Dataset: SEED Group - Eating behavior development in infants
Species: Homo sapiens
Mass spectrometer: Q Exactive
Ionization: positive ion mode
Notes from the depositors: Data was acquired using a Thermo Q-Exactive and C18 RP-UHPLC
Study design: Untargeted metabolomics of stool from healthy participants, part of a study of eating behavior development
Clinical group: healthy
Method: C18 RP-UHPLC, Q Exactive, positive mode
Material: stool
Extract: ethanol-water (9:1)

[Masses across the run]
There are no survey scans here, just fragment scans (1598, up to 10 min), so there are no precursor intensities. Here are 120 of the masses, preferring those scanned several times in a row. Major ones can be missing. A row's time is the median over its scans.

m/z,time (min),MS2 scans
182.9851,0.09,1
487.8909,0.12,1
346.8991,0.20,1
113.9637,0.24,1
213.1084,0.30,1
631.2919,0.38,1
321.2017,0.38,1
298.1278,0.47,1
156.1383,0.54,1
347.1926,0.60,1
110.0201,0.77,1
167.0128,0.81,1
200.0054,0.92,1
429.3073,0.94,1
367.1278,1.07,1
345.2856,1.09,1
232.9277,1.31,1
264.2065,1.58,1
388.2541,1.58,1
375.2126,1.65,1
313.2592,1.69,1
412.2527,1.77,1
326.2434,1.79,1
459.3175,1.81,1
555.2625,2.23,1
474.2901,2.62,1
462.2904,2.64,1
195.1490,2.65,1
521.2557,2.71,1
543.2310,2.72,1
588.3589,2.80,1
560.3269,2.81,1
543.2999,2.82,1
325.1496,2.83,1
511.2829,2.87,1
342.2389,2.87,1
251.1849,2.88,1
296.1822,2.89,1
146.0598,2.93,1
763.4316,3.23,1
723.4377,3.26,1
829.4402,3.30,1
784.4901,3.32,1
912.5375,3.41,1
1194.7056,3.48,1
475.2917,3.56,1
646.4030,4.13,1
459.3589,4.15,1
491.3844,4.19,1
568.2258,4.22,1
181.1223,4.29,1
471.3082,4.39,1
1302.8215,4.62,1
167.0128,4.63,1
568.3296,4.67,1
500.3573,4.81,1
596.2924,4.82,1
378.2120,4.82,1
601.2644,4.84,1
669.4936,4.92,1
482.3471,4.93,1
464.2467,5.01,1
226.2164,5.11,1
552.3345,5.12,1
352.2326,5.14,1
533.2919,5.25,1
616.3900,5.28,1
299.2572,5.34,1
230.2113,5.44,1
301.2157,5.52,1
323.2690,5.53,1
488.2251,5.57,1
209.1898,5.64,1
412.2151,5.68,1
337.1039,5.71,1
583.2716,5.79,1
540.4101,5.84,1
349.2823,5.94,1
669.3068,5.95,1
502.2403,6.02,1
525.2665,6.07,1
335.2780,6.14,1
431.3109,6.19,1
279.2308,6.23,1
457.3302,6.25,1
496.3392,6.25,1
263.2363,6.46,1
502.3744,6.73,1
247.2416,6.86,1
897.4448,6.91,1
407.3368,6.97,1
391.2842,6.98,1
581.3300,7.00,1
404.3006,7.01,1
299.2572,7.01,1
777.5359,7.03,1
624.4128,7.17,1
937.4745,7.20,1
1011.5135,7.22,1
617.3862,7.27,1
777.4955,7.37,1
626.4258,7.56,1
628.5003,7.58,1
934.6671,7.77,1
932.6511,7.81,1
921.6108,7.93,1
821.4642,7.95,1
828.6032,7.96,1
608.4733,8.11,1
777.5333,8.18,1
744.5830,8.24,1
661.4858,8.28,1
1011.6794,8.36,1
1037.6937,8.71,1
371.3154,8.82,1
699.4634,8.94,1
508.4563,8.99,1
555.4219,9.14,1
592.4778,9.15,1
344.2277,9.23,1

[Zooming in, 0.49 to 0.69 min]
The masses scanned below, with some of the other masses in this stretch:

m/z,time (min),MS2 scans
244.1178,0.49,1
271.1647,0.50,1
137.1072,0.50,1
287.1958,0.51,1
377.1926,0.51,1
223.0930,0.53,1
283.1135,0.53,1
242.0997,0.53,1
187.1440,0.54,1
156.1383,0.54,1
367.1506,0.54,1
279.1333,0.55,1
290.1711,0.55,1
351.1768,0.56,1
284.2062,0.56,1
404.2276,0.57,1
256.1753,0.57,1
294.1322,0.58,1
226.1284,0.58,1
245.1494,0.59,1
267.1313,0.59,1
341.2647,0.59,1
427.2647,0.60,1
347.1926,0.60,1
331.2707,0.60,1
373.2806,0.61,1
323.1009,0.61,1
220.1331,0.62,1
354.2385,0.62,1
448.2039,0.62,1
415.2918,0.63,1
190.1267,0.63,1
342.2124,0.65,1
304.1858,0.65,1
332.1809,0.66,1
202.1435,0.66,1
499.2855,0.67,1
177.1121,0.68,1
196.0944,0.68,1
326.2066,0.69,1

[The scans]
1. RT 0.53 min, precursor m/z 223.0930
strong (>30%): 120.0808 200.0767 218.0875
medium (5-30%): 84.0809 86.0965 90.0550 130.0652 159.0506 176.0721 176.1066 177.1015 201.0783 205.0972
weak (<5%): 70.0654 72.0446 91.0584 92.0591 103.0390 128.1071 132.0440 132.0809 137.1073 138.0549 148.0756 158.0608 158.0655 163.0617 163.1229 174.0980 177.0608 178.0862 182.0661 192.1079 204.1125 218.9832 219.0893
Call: By mass alone: 90.0550 C3H8NO2+.

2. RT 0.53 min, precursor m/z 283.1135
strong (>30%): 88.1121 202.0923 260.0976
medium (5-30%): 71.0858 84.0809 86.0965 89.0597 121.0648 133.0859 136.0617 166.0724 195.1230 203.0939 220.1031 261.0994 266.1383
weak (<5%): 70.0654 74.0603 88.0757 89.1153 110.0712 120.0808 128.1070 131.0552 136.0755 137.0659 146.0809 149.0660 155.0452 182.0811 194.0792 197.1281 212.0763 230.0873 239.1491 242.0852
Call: By mass alone: 136.0617 C5H6N5+, 121.0648 C8H9O+, 89.0597 C4H9O2+, 71.0858 C5H11+.

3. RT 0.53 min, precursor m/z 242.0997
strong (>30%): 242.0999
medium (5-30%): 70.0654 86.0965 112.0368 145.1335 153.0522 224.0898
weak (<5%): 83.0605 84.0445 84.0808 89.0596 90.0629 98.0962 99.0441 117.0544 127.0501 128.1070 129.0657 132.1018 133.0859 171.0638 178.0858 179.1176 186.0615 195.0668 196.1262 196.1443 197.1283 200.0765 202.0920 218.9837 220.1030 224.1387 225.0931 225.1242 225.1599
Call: The ion is C9H17NNaO5+. Estimated probability 0.97.
Peak formulas, by exact mass: 70.0654 = C4H8N+ (loss of C5H9NaO5) | 84.0445 = C4H6NO+ (loss of C5H11NaO4) | 84.0808 = C5H10N+ (loss of C4H7NaO5) | 86.0965 = C5H12N+ (loss of C4H5NaO5) | 89.0596 = C4H9O2+ (loss of C5H8NNaO3) | 99.0441 = C5H7O2+ (loss of C4H10NNaO3) | 112.0368 = C3H7NNaO2+ (loss of C6H10O3) | 117.0544 = C5H9O3+ (loss of C4H8NNaO2) | 128.1070 = C7H14NO+ (loss of C2H3NaO4) | 132.1018 = C6H14NO2+ (loss of C3H3NaO3) | 153.0522 = C6H10NaO3+ (loss of C3H7NO2) | 224.0898 = C9H15NNaO4+ (loss of H2O) | 242.0999 = precursor

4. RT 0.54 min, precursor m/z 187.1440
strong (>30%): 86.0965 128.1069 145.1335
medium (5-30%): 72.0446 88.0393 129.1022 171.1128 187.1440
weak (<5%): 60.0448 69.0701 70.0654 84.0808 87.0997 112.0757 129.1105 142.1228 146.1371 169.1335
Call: Putatively N-(5-acetamidopentyl)acetamide (C9H18N2O2, [M+H]+): CC(=O)NCCCCCNC(C)=O.
Peak formulas, by exact mass: 60.0448 = C2H6NO+ (loss of C7H13NO) | 69.0701 = C5H9+ (loss of C4H10N2O2) | 72.0446 = C3H6NO+ (loss of C6H13NO) | 86.0965 = C5H12N+ (loss of C4H7NO2) | 128.1069 = C7H14NO+ (loss of C2H5NO) | 145.1335 = C7H17N2O+ (loss of C2H2O) | 169.1335 = C9H17N2O+ (loss of H2O) | 187.1440 = precursor

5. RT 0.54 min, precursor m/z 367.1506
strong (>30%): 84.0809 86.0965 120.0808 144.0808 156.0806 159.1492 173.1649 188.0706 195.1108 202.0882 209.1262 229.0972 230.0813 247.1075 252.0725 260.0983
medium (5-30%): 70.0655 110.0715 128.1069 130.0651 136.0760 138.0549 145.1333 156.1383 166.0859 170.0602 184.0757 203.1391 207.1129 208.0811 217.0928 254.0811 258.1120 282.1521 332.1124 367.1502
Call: C17H23N2O7+; most likely C17H22N2O7 as [M+H]+. No structure assigned. A better scan would help confirm this. Estimated probability 0.70.
Peak formulas, by exact mass: 70.0655 = C4H8N+ | 84.0809 = C5H10N+ | 86.0965 = C5H12N+ | 120.0808 = C8H10N+ | 128.1069 = C7H14NO+ | 130.0651 = C9H8N+ | 136.0760 = C8H10NO+ | 138.0549 = C7H8NO2+ | 144.0808 = C10H10N+ | 145.1333 = C7H17N2O+ | 156.0806 = C11H10N+ | 156.1383 = C9H18NO+ | 166.0859 = C9H12NO2+ | 170.0602 = C11H8NO+ (loss of C6H15NO6) | 184.0757 = C12H10NO+ (loss of C5H13NO6) | 188.0706 = C11H10NO2+ (loss of C6H13NO5) | 203.1391 = C9H19N2O3+ (loss of C8H4O4) | 207.1129 = C11H15N2O2+ (loss of C6H8O5) | 208.0811 = C7H14NO6+ (loss of C10H9NO) | 229.0972 = C13H13N2O2+ (loss of C4H10O5) | 230.0813 = C13H12NO3+ (loss of C4H11NO4) | 247.1075 = C13H15N2O3+ (loss of C4H8O4) | 254.0811 = C15H12NO3+ | 258.1120 = C15H16NO3+ (loss of C2H7NO4) | 332.1124 = C17H18NO6+ (loss of H2O + NH3) | 367.1502 = precursor

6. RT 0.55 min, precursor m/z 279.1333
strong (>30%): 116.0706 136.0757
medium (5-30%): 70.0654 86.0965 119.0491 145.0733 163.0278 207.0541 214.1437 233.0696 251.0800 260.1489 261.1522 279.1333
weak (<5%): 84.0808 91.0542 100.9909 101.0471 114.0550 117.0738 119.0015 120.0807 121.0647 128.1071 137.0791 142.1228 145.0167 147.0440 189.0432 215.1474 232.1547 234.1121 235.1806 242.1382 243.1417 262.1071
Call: C14H18N2O4, [M+H]+: tyrosyl-proline or an isomer (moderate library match). NC(Cc1ccc(O)cc1)C(=O)N1CCCC1C(=O)O.
Peak formulas, by exact mass: 70.0654 = C4H8N+ | 84.0808 = C5H10N+ (loss of C9H9NO4) | 86.0965 = C5H12N+ (loss of C9H7NO4) | 91.0542 = C7H7+ (loss of C7H12N2O4) | 114.0550 = C5H8NO2+ (loss of C9H11NO2) | 116.0706 = C5H10NO2+ (loss of C9H9NO2) | 119.0491 = C8H7O+ (loss of C6H12N2O3) | 120.0807 = C8H10N+ (loss of C6H9NO4) | 121.0647 = C8H9O+ (loss of C6H10N2O3) | 136.0757 = C8H10NO+ (loss of C6H9NO3) | 147.0440 = C9H7O2+ (loss of C5H12N2O2) | 234.1121 = C13H16NO3+ (loss of CH3NO) | 262.1071 = C14H16NO4+ (loss of NH3) | 279.1333 = precursor

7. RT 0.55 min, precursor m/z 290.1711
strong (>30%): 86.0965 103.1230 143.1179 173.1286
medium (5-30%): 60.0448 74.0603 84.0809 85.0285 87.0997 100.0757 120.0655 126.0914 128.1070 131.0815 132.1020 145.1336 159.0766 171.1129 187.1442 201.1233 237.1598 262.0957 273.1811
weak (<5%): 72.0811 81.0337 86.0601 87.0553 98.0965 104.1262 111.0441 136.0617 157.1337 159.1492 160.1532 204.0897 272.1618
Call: Best ion formula, uncertain: C12H24N3O5+. Estimated probability 0.61.
Peak formulas, by exact mass: 60.0448 = C2H6NO+ | 74.0603 = C3H8NO+ | 84.0809 = C5H10N+ | 85.0285 = C4H5O2+ | 86.0601 = C4H8NO+ | 86.0965 = C5H12N+ | 87.0553 = C3H7N2O+ | 100.0757 = C5H10NO+ (loss of C7H14N2O4) | 103.1230 = C5H15N2+ (loss of C7H9NO5) | 120.0655 = C4H10NO3+ (loss of C8H14N2O2) | 126.0914 = C7H12NO+ (loss of C5H12N2O4) | 128.1070 = C7H14NO+ (loss of C5H10N2O4) | 131.0815 = C5H11N2O2+ (loss of C7H13NO3) | 132.1020 = C6H14NO2+ (loss of C6H10N2O3) | 143.1179 = C7H15N2O+ (loss of C5H9NO4) | 145.1336 = C7H17N2O+ (loss of C5H7NO4) | 157.1337 = C8H17N2O+ (loss of C4H7NO4) | 159.0766 = C6H11N2O3+ (loss of C6H13NO2) | 171.1129 = C8H15N2O2+ (loss of C4H9NO3) | 173.1286 = C8H17N2O2+ (loss of C4H7NO3) | 187.1442 = C9H19N2O2+ (loss of C3H5NO3) | 201.1233 = C9H17N2O3+ (loss of C3H7NO2)
Ranked candidates for C12H23N3O5 [M+H]+: 0.33 Gly-Ile-Thr, CCC(C)C(NC(=O)CN)C(=O)NC(C(=O)O)C(C)O | 0.04 Leu-Ser-Ala, CC(C)CC(N)C(=O)NC(CO)C(=O)NC(C)C(=O)O | 0.63 none of these

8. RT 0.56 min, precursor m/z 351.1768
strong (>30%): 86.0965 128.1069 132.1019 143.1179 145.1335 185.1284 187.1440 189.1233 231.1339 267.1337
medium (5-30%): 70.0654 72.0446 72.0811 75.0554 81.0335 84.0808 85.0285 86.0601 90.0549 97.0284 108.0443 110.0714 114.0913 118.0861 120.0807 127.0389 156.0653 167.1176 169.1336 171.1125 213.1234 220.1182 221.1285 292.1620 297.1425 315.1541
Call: C14H27N2O8+; most likely C14H26N2O8 as [M+H]+. No structure assigned. Estimated probability 0.94. Class: Carboxylic acids and derivatives.
Peak formulas, by exact mass: 70.0654 = C4H8N+ | 72.0446 = C3H6NO+ | 72.0811 = C4H10N+ | 75.0554 = C2H7N2O+ | 81.0335 = C5H5O+ | 84.0808 = C5H10N+ | 85.0285 = C4H5O2+ | 86.0601 = C4H8NO+ | 86.0965 = C5H12N+ | 90.0549 = C3H8NO2+ | 97.0284 = C5H5O2+ | 108.0443 = C6H6NO+ | 114.0913 = C6H12NO+ | 118.0861 = C5H12NO2+ | 120.0807 = C8H10N+ | 127.0389 = C6H7O3+ | 128.1069 = C7H14NO+ | 132.1019 = C6H14NO2+ | 143.1179 = C7H15N2O+ | 145.1335 = C7H17N2O+ | 156.0653 = C7H10NO3+ (loss of C7H17NO5) | 167.1176 = C9H15N2O+ (loss of C5H12O7) | 169.1336 = C9H17N2O+ (loss of C5H10O7) | 171.1125 = C8H15N2O2+ (loss of C6H12O6) | 185.1284 = C9H17N2O2+ (loss of C5H10O6) | 187.1440 = C9H19N2O2+ (loss of C5H8O6) | 189.1233 = C8H17N2O3+ (loss of C6H10O5) | 213.1234 = C10H17N2O3+ (loss of C4H10O5) | 220.1182 = C9H18NO5+ (loss of C5H9NO3) | 221.1285 = C12H17N2O2+ | 231.1339 = C10H19N2O4+ (loss of C4H8O4) | 267.1337 = C13H19N2O4+ | 315.1541 = C14H23N2O6+ (loss of 2 H2O)

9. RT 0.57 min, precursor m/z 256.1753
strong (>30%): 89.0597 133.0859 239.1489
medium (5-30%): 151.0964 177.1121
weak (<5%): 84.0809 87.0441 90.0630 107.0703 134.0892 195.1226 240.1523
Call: [M+NH4]+ of C10H22O6; probably pentaethylene glycol, OCCOCCOCCOCCOCCO or a near isomer. Estimated probability 0.75. Class: Organooxygen compounds.
Peak formulas, by exact mass: 89.0597 = C4H9O2+ | 151.0964 = C6H15O4+ (loss of C4H11NO2) | 177.1121 = C8H17O4+ | 239.1489 = C10H23O6+ (loss of NH3)
Ranked candidates for C10H22O6 [M+NH4]+: 0.46 pentaethylene glycol, OCCOCCOCCOCCOCCO | 0.54 none of these

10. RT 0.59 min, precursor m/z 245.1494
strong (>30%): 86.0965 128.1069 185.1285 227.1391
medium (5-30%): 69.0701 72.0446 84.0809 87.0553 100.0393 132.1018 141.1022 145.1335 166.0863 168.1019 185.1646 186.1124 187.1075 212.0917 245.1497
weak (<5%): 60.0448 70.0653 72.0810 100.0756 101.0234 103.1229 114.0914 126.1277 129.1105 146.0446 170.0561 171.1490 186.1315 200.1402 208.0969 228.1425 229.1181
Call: C11H21N2O4+; most likely C11H20N2O4 as [M+H]+. No structure assigned. Estimated probability 0.97.
Peak formulas, by exact mass: 60.0448 = C2H6NO+ (loss of C9H15NO3) | 69.0701 = C5H9+ (loss of C6H12N2O4) | 72.0446 = C3H6NO+ (loss of C8H15NO3) | 72.0810 = C4H10N+ (loss of C7H11NO4) | 84.0809 = C5H10N+ (loss of C6H11NO4) | 86.0965 = C5H12N+ (loss of C6H9NO4) | 87.0553 = C3H7N2O+ (loss of C8H14O3) | 100.0393 = C4H6NO2+ (loss of C7H15NO2) | 128.1069 = C7H14NO+ (loss of C4H7NO3) | 132.1018 = C6H14NO2+ (loss of C5H7NO2) | 141.1022 = C7H13N2O+ (loss of C4H8O3) | 145.1335 = C7H17N2O+ (loss of C4H4O3) | 166.0863 = C9H12NO2+ | 168.1019 = C9H14NO2+ (loss of C2H7NO2) | 171.1490 = C9H19N2O+ (loss of C2H2O3) | 185.1285 = C9H17N2O2+ (loss of C2H4O2) | 186.1124 = C9H16NO3+ (loss of C2H5NO) | 187.1075 = C8H15N2O3+ (loss of C3H6O) | 227.1391 = C11H19N2O3+ (loss of H2O) | 229.1181 = C10H17N2O4+ (loss of CH4) | 245.1497 = precursor
Ranked candidates for C11H20N2O4 [M+H]+: 0.22 CC(=O)NCCCCCNC(=O)CCC(=O)O (in silico) | 0.78 none of these

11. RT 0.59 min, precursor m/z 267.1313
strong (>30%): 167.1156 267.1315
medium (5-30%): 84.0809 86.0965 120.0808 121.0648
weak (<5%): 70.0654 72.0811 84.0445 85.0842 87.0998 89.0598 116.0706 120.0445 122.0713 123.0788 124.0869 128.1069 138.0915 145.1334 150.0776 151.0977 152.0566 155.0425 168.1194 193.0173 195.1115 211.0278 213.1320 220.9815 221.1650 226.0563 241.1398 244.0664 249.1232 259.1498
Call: Appears at about the same time as scan 10, and the two masses fit one molecule, C11H20N2O4, as [M+H]+ there and [M+Na]+ here. The ion is then C11H20N2NaO4+.
Peak formulas, by exact mass: 70.0654 = C4H8N+ (loss of C7H12NNaO4) | 84.0809 = C5H10N+ (loss of C6H10NNaO4) | 86.0965 = C5H12N+ (loss of C6H8NNaO4) | 116.0706 = C5H10NO2+ (loss of C6H10NNaO2) | 120.0808 = C8H10N+ | 121.0648 = C8H9O+ | 167.1156 = C7H16N2NaO+ (loss of C4H4O3) | 267.1315 = precursor
Ranked candidates for C11H20N2O4 [M+Na]+: 0.18 CC(=O)NCCCCCNC(=O)CCC(=O)O (in silico) | 0.82 none of these

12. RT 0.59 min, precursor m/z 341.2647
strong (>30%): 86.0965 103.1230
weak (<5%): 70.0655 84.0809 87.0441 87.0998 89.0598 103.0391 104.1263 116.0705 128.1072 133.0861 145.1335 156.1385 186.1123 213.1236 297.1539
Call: By mass alone: 103.1230 C5H15N2+, 86.0965 C5H12N+.

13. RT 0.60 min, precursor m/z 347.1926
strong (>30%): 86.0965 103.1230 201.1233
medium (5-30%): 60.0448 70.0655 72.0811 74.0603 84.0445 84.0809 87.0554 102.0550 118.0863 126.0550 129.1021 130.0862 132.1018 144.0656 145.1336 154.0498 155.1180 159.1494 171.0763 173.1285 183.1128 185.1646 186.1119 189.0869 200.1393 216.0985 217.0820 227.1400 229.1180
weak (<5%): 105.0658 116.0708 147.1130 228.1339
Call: C14H27N4O6+; most likely C14H26N4O6 as [M+H]+. No structure assigned. Estimated probability 0.96.
Peak formulas, by exact mass: 60.0448 = C2H6NO+ | 70.0655 = C4H8N+ | 72.0811 = C4H10N+ | 74.0603 = C3H8NO+ | 84.0445 = C4H6NO+ | 84.0809 = C5H10N+ | 86.0965 = C5H12N+ | 87.0554 = C3H7N2O+ | 102.0550 = C4H8NO2+ | 103.1230 = C5H15N2+ | 105.0658 = C3H9N2O2+ | 116.0708 = C5H10NO2+ | 118.0863 = C5H12NO2+ | 126.0550 = C6H8NO2+ | 129.1021 = C6H13N2O+ | 130.0862 = C6H12NO2+ | 132.1018 = C6H14NO2+ | 144.0656 = C6H10NO3+ | 145.1336 = C7H17N2O+ | 147.1130 = C6H15N2O2+ | 154.0498 = C7H8NO3+ (loss of C7H19N3O3) | 155.1180 = C8H15N2O+ (loss of C6H12N2O5) | 159.1494 = C8H19N2O+ (loss of C6H8N2O5) | 171.0763 = C7H11N2O3+ (loss of C7H16N2O3) | 173.1285 = C8H17N2O2+ (loss of C6H10N2O4) | 183.1128 = C9H15N2O2+ (loss of C5H12N2O4) | 185.1646 = C10H21N2O+ (loss of C4H6N2O5) | 186.1119 = C9H16NO3+ (loss of C5H11N3O3) | 189.0869 = C7H13N2O4+ (loss of C7H14N2O2) | 200.1393 = C9H18N3O2+ (loss of C5H9NO4) | 201.1233 = C9H17N2O3+ (loss of C5H10N2O3) | 216.0985 = C8H14N3O4+ (loss of C6H13NO2) | 217.0820 = C8H13N2O5+ (loss of C6H14N2O) | 227.1400 = C11H19N2O3+ (loss of C3H8N2O3) | 228.1339 = C10H18N3O3+ (loss of C4H9NO3) | 229.1180 = C10H17N2O4+ (loss of C4H10N2O2)

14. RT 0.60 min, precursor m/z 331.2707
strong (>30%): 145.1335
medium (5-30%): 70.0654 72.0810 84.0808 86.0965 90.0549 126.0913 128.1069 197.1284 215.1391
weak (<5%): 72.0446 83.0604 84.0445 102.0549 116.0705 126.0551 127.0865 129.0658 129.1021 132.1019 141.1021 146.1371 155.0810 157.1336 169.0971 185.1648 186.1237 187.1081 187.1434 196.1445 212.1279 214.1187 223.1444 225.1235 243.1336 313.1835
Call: By mass alone: 145.1335 C7H17N2O+, 128.1069 C7H14NO+, 126.0913 C7H12NO+, 90.0549 C3H8NO2+, 86.0965 C5H12N+, 84.0808 C5H10N+, 72.0810 C4H10N+, 70.0654 C4H8N+. Formula candidates: C16H35N4O3+, score 0.13.

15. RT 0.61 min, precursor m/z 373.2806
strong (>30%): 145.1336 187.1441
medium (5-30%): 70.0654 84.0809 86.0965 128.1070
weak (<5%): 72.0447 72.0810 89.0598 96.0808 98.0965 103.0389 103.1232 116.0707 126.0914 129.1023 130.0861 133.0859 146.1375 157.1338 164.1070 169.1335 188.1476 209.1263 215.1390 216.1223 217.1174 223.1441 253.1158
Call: Comes out with scan 4, and together they fit one molecule, C9H18N2O2, as [M+H]+ there and [2M+H]+ here. That would make the ion C18H37N4O4+.
Peak formulas, by exact mass: 70.0654 = C4H8N+ | 84.0809 = C5H10N+ | 86.0965 = C5H12N+ | 128.1070 = C7H14NO+ | 145.1336 = C7H17N2O+ | 169.1335 = C9H17N2O+ | 187.1441 = C9H19N2O2+ (loss of C9H18N2O2)

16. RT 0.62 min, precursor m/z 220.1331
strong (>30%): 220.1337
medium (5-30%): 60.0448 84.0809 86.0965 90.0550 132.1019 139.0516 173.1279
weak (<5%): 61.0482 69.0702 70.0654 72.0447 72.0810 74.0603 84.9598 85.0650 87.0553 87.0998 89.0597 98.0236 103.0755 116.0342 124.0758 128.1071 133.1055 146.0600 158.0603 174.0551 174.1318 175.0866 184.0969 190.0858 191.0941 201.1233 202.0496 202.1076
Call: The ion is C13H18NO2+. Estimated probability 0.99.
Peak formulas, by exact mass: 60.0448 = C2H6NO+ (loss of C11H12O) | 69.0702 = C5H9+ (loss of C8H9NO2) | 70.0654 = C4H8N+ (loss of C9H10O2) | 72.0447 = C3H6NO+ (loss of C10H12O) | 72.0810 = C4H10N+ (loss of C9H8O2) | 74.0603 = C3H8NO+ (loss of C10H10O) | 84.0809 = C5H10N+ (loss of C8H8O2) | 85.0650 = C5H9O+ (loss of C8H9NO) | 86.0965 = C5H12N+ (loss of C8H6O2) | 90.0550 = C3H8NO2+ (loss of C10H10) | 98.0236 = C4H4NO2+ (loss of C9H14) | 103.0755 = C5H11O2+ (loss of C8H7N) | 124.0758 = C7H10NO+ (loss of C6H8O) | 128.1071 = C7H14NO+ (loss of C6H4O) | 132.1019 = C6H14NO2+ (loss of C7H4) | 146.0600 = C9H8NO+ (loss of C4H10O) | 190.0858 = C11H12NO2+ (loss of C2H6) | 191.0941 = C11H13NO2+• | 220.1337 = precursor

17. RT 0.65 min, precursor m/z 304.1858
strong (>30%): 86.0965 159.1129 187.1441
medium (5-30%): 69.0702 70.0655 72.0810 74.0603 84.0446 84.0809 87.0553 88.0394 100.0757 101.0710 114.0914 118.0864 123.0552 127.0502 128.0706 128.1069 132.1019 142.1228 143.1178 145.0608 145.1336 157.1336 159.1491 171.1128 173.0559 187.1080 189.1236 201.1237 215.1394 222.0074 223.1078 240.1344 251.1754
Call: C13H26N3O5+; most likely C13H25N3O5 as [M+H]+. No structure assigned. Estimated probability 0.96. Class: Polypeptides.
Peak formulas, by exact mass: 69.0702 = C5H9+ | 70.0655 = C4H8N+ | 72.0810 = C4H10N+ | 74.0603 = C3H8NO+ | 84.0446 = C4H6NO+ | 84.0809 = C5H10N+ | 86.0965 = C5H12N+ | 87.0553 = C3H7N2O+ | 88.0394 = C3H6NO2+ | 100.0757 = C5H10NO+ | 101.0710 = C4H9N2O+ | 114.0914 = C6H12NO+ (loss of C7H14N2O4) | 118.0864 = C5H12NO2+ (loss of C8H14N2O3) | 123.0552 = C6H7N2O+ | 127.0502 = C5H7N2O2+ (loss of C8H19NO3) | 128.0706 = C6H10NO2+ (loss of C7H16N2O3) | 128.1069 = C7H14NO+ (loss of C6H12N2O4) | 132.1019 = C6H14NO2+ (loss of C7H12N2O3) | 142.1228 = C8H16NO+ (loss of C5H10N2O4) | 143.1178 = C7H15N2O+ (loss of C6H11NO4) | 145.0608 = C5H9N2O3+ (loss of C8H17NO2) | 145.1336 = C7H17N2O+ (loss of C6H9NO4) | 157.1336 = C8H17N2O+ (loss of C5H9NO4) | 159.1129 = C7H15N2O2+ (loss of C6H11NO3) | 159.1491 = C8H19N2O+ (loss of C5H7NO4) | 171.1128 = C8H15N2O2+ (loss of C5H11NO3) | 173.0559 = C6H9N2O4+ (loss of C7H17NO) | 187.1080 = C8H15N2O3+ (loss of C5H11NO2) | 187.1441 = C9H19N2O2+ (loss of C4H7NO3) | 189.1236 = C8H17N2O3+ (loss of C5H9NO2) | 201.1237 = C9H17N2O3+ (loss of C4H9NO2) | 215.1394 = C10H19N2O3+ (loss of C3H7NO2) | 223.1078 = C11H15N2O3+ | 240.1344 = C11H18N3O3+

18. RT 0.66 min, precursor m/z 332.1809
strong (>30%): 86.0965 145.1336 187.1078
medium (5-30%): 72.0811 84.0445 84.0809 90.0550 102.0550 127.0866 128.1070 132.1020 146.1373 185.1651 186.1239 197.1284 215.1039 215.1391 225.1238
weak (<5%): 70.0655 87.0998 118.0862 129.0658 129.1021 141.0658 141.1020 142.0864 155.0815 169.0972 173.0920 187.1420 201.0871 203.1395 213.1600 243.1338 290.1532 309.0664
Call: Best ion formula, uncertain: C14H26N3O6+. Estimated probability 0.61.
Peak formulas, by exact mass: 72.0811 = C4H10N+ | 84.0445 = C4H6NO+ | 84.0809 = C5H10N+ | 86.0965 = C5H12N+ | 90.0550 = C3H8NO2+ | 102.0550 = C4H8NO2+ | 127.0866 = C6H11N2O+ | 128.1070 = C7H14NO+ | 129.0658 = C5H9N2O2+ | 132.1020 = C6H14NO2+ | 142.0864 = C7H12NO2+ (loss of C7H14N2O4) | 145.1336 = C7H17N2O+ (loss of C7H9NO5) | 155.0815 = C7H11N2O2+ (loss of C7H15NO4) | 169.0972 = C8H13N2O2+ (loss of C6H13NO4) | 185.1651 = C10H21N2O+ (loss of C4H5NO5) | 186.1239 = C8H16N3O2+ (loss of C6H10O4) | 187.1078 = C8H15N2O3+ (loss of C6H11NO3) | 197.1284 = C10H17N2O2+ (loss of C4H9NO4) | 215.1391 = C10H19N2O3+ (loss of C4H7NO3) | 225.1238 = C11H17N2O3+ (loss of C3H9NO3)

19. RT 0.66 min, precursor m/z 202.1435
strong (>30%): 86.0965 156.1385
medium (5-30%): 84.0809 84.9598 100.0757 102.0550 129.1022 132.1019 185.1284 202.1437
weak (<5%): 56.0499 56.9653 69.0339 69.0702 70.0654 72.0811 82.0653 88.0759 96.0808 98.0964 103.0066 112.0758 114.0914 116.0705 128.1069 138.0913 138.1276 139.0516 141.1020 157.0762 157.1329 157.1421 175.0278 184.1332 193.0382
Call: C10H20NO3+; most likely C10H19NO3 as [M+H]+. No structure assigned. Estimated probability 0.94. Class: Carboxylic acids and derivatives.
Peak formulas, by exact mass: 84.0809 = C5H10N+ (loss of C5H10O3) | 86.0965 = C5H12N+ (loss of C5H8O3) | 100.0757 = C5H10NO+ (loss of C5H10O2) | 102.0550 = C4H8NO2+ (loss of C6H12O) | 132.1019 = C6H14NO2+ (loss of C4H6O) | 156.1385 = C9H18NO+ (loss of CH2O2) | 184.1332 = C10H18NO2+ (loss of H2O) | 202.1437 = precursor

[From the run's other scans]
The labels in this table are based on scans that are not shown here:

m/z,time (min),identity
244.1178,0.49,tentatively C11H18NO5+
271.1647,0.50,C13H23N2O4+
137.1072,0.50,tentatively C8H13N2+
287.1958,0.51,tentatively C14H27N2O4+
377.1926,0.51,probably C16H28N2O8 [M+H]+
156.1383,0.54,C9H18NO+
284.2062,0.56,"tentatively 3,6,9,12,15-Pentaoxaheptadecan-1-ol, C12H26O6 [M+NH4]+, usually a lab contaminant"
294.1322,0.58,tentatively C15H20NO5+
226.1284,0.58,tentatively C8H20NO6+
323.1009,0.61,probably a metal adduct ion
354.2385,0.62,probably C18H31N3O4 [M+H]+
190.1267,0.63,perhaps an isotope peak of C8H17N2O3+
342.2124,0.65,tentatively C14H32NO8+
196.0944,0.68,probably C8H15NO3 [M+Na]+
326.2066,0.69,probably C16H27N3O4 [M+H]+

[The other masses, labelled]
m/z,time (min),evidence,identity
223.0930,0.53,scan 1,unknown
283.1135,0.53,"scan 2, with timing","probably [M+2Na-H]+ of the molecule that gives 256.1753 (likely pentaethylene glycol or an isomer), usually a lab contaminant"
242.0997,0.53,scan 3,C9H17NNaO5+
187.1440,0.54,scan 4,"putatively N-(5-acetamidopentyl)acetamide, C9H18N2O2 [M+H]+"
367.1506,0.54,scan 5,probably C17H22N2O7 [M+H]+
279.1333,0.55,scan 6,"tentatively tyrosyl-proline or an isomer, C14H18N2O4 [M+H]+"
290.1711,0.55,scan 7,tentatively C12H24N3O5+
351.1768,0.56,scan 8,probably C14H26N2O8 [M+H]+
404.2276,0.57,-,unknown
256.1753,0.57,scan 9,"likely pentaethylene glycol or an isomer, C10H22O6 [M+NH4]+, usually a lab contaminant"
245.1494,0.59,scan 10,probably C11H20N2O4 [M+H]+
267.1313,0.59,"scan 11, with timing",probably [M+Na]+ of the molecule that gives 245.1494 (C11H20N2O4)
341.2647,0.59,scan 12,unknown
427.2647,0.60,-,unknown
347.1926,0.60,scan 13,probably C14H26N4O6 [M+H]+
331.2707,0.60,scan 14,unknown
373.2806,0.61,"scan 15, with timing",probably [2M+H]+ of the molecule that gives 187.1440 (putatively N-(5-acetamidopentyl)acetamide)
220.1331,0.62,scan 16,C13H18NO2+
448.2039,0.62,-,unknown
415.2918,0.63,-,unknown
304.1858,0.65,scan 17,probably C13H25N3O5 [M+H]+
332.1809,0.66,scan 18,tentatively C14H26N3O6+
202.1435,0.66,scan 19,probably C10H19NO3 [M+H]+
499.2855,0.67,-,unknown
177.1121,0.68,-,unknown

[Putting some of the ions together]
- At 0.54 min, 2 masses probably come from one molecule, putatively N-(5-acetamidopentyl)acetamide (C9H18N2O2): 187.1440 [M+H]+ and 373.2806 [2M+H]+.
- At 0.57 min, 2 masses probably come from one molecule, likely pentaethylene glycol or an isomer (C10H22O6), usually a lab contaminant: 256.1753 [M+NH4]+ and 283.1135 [M+2Na-H]+.
- At 0.59 min, 2 masses probably come from one molecule, C11H20N2O4: 245.1494 [M+H]+ and 267.1313 [M+Na]+.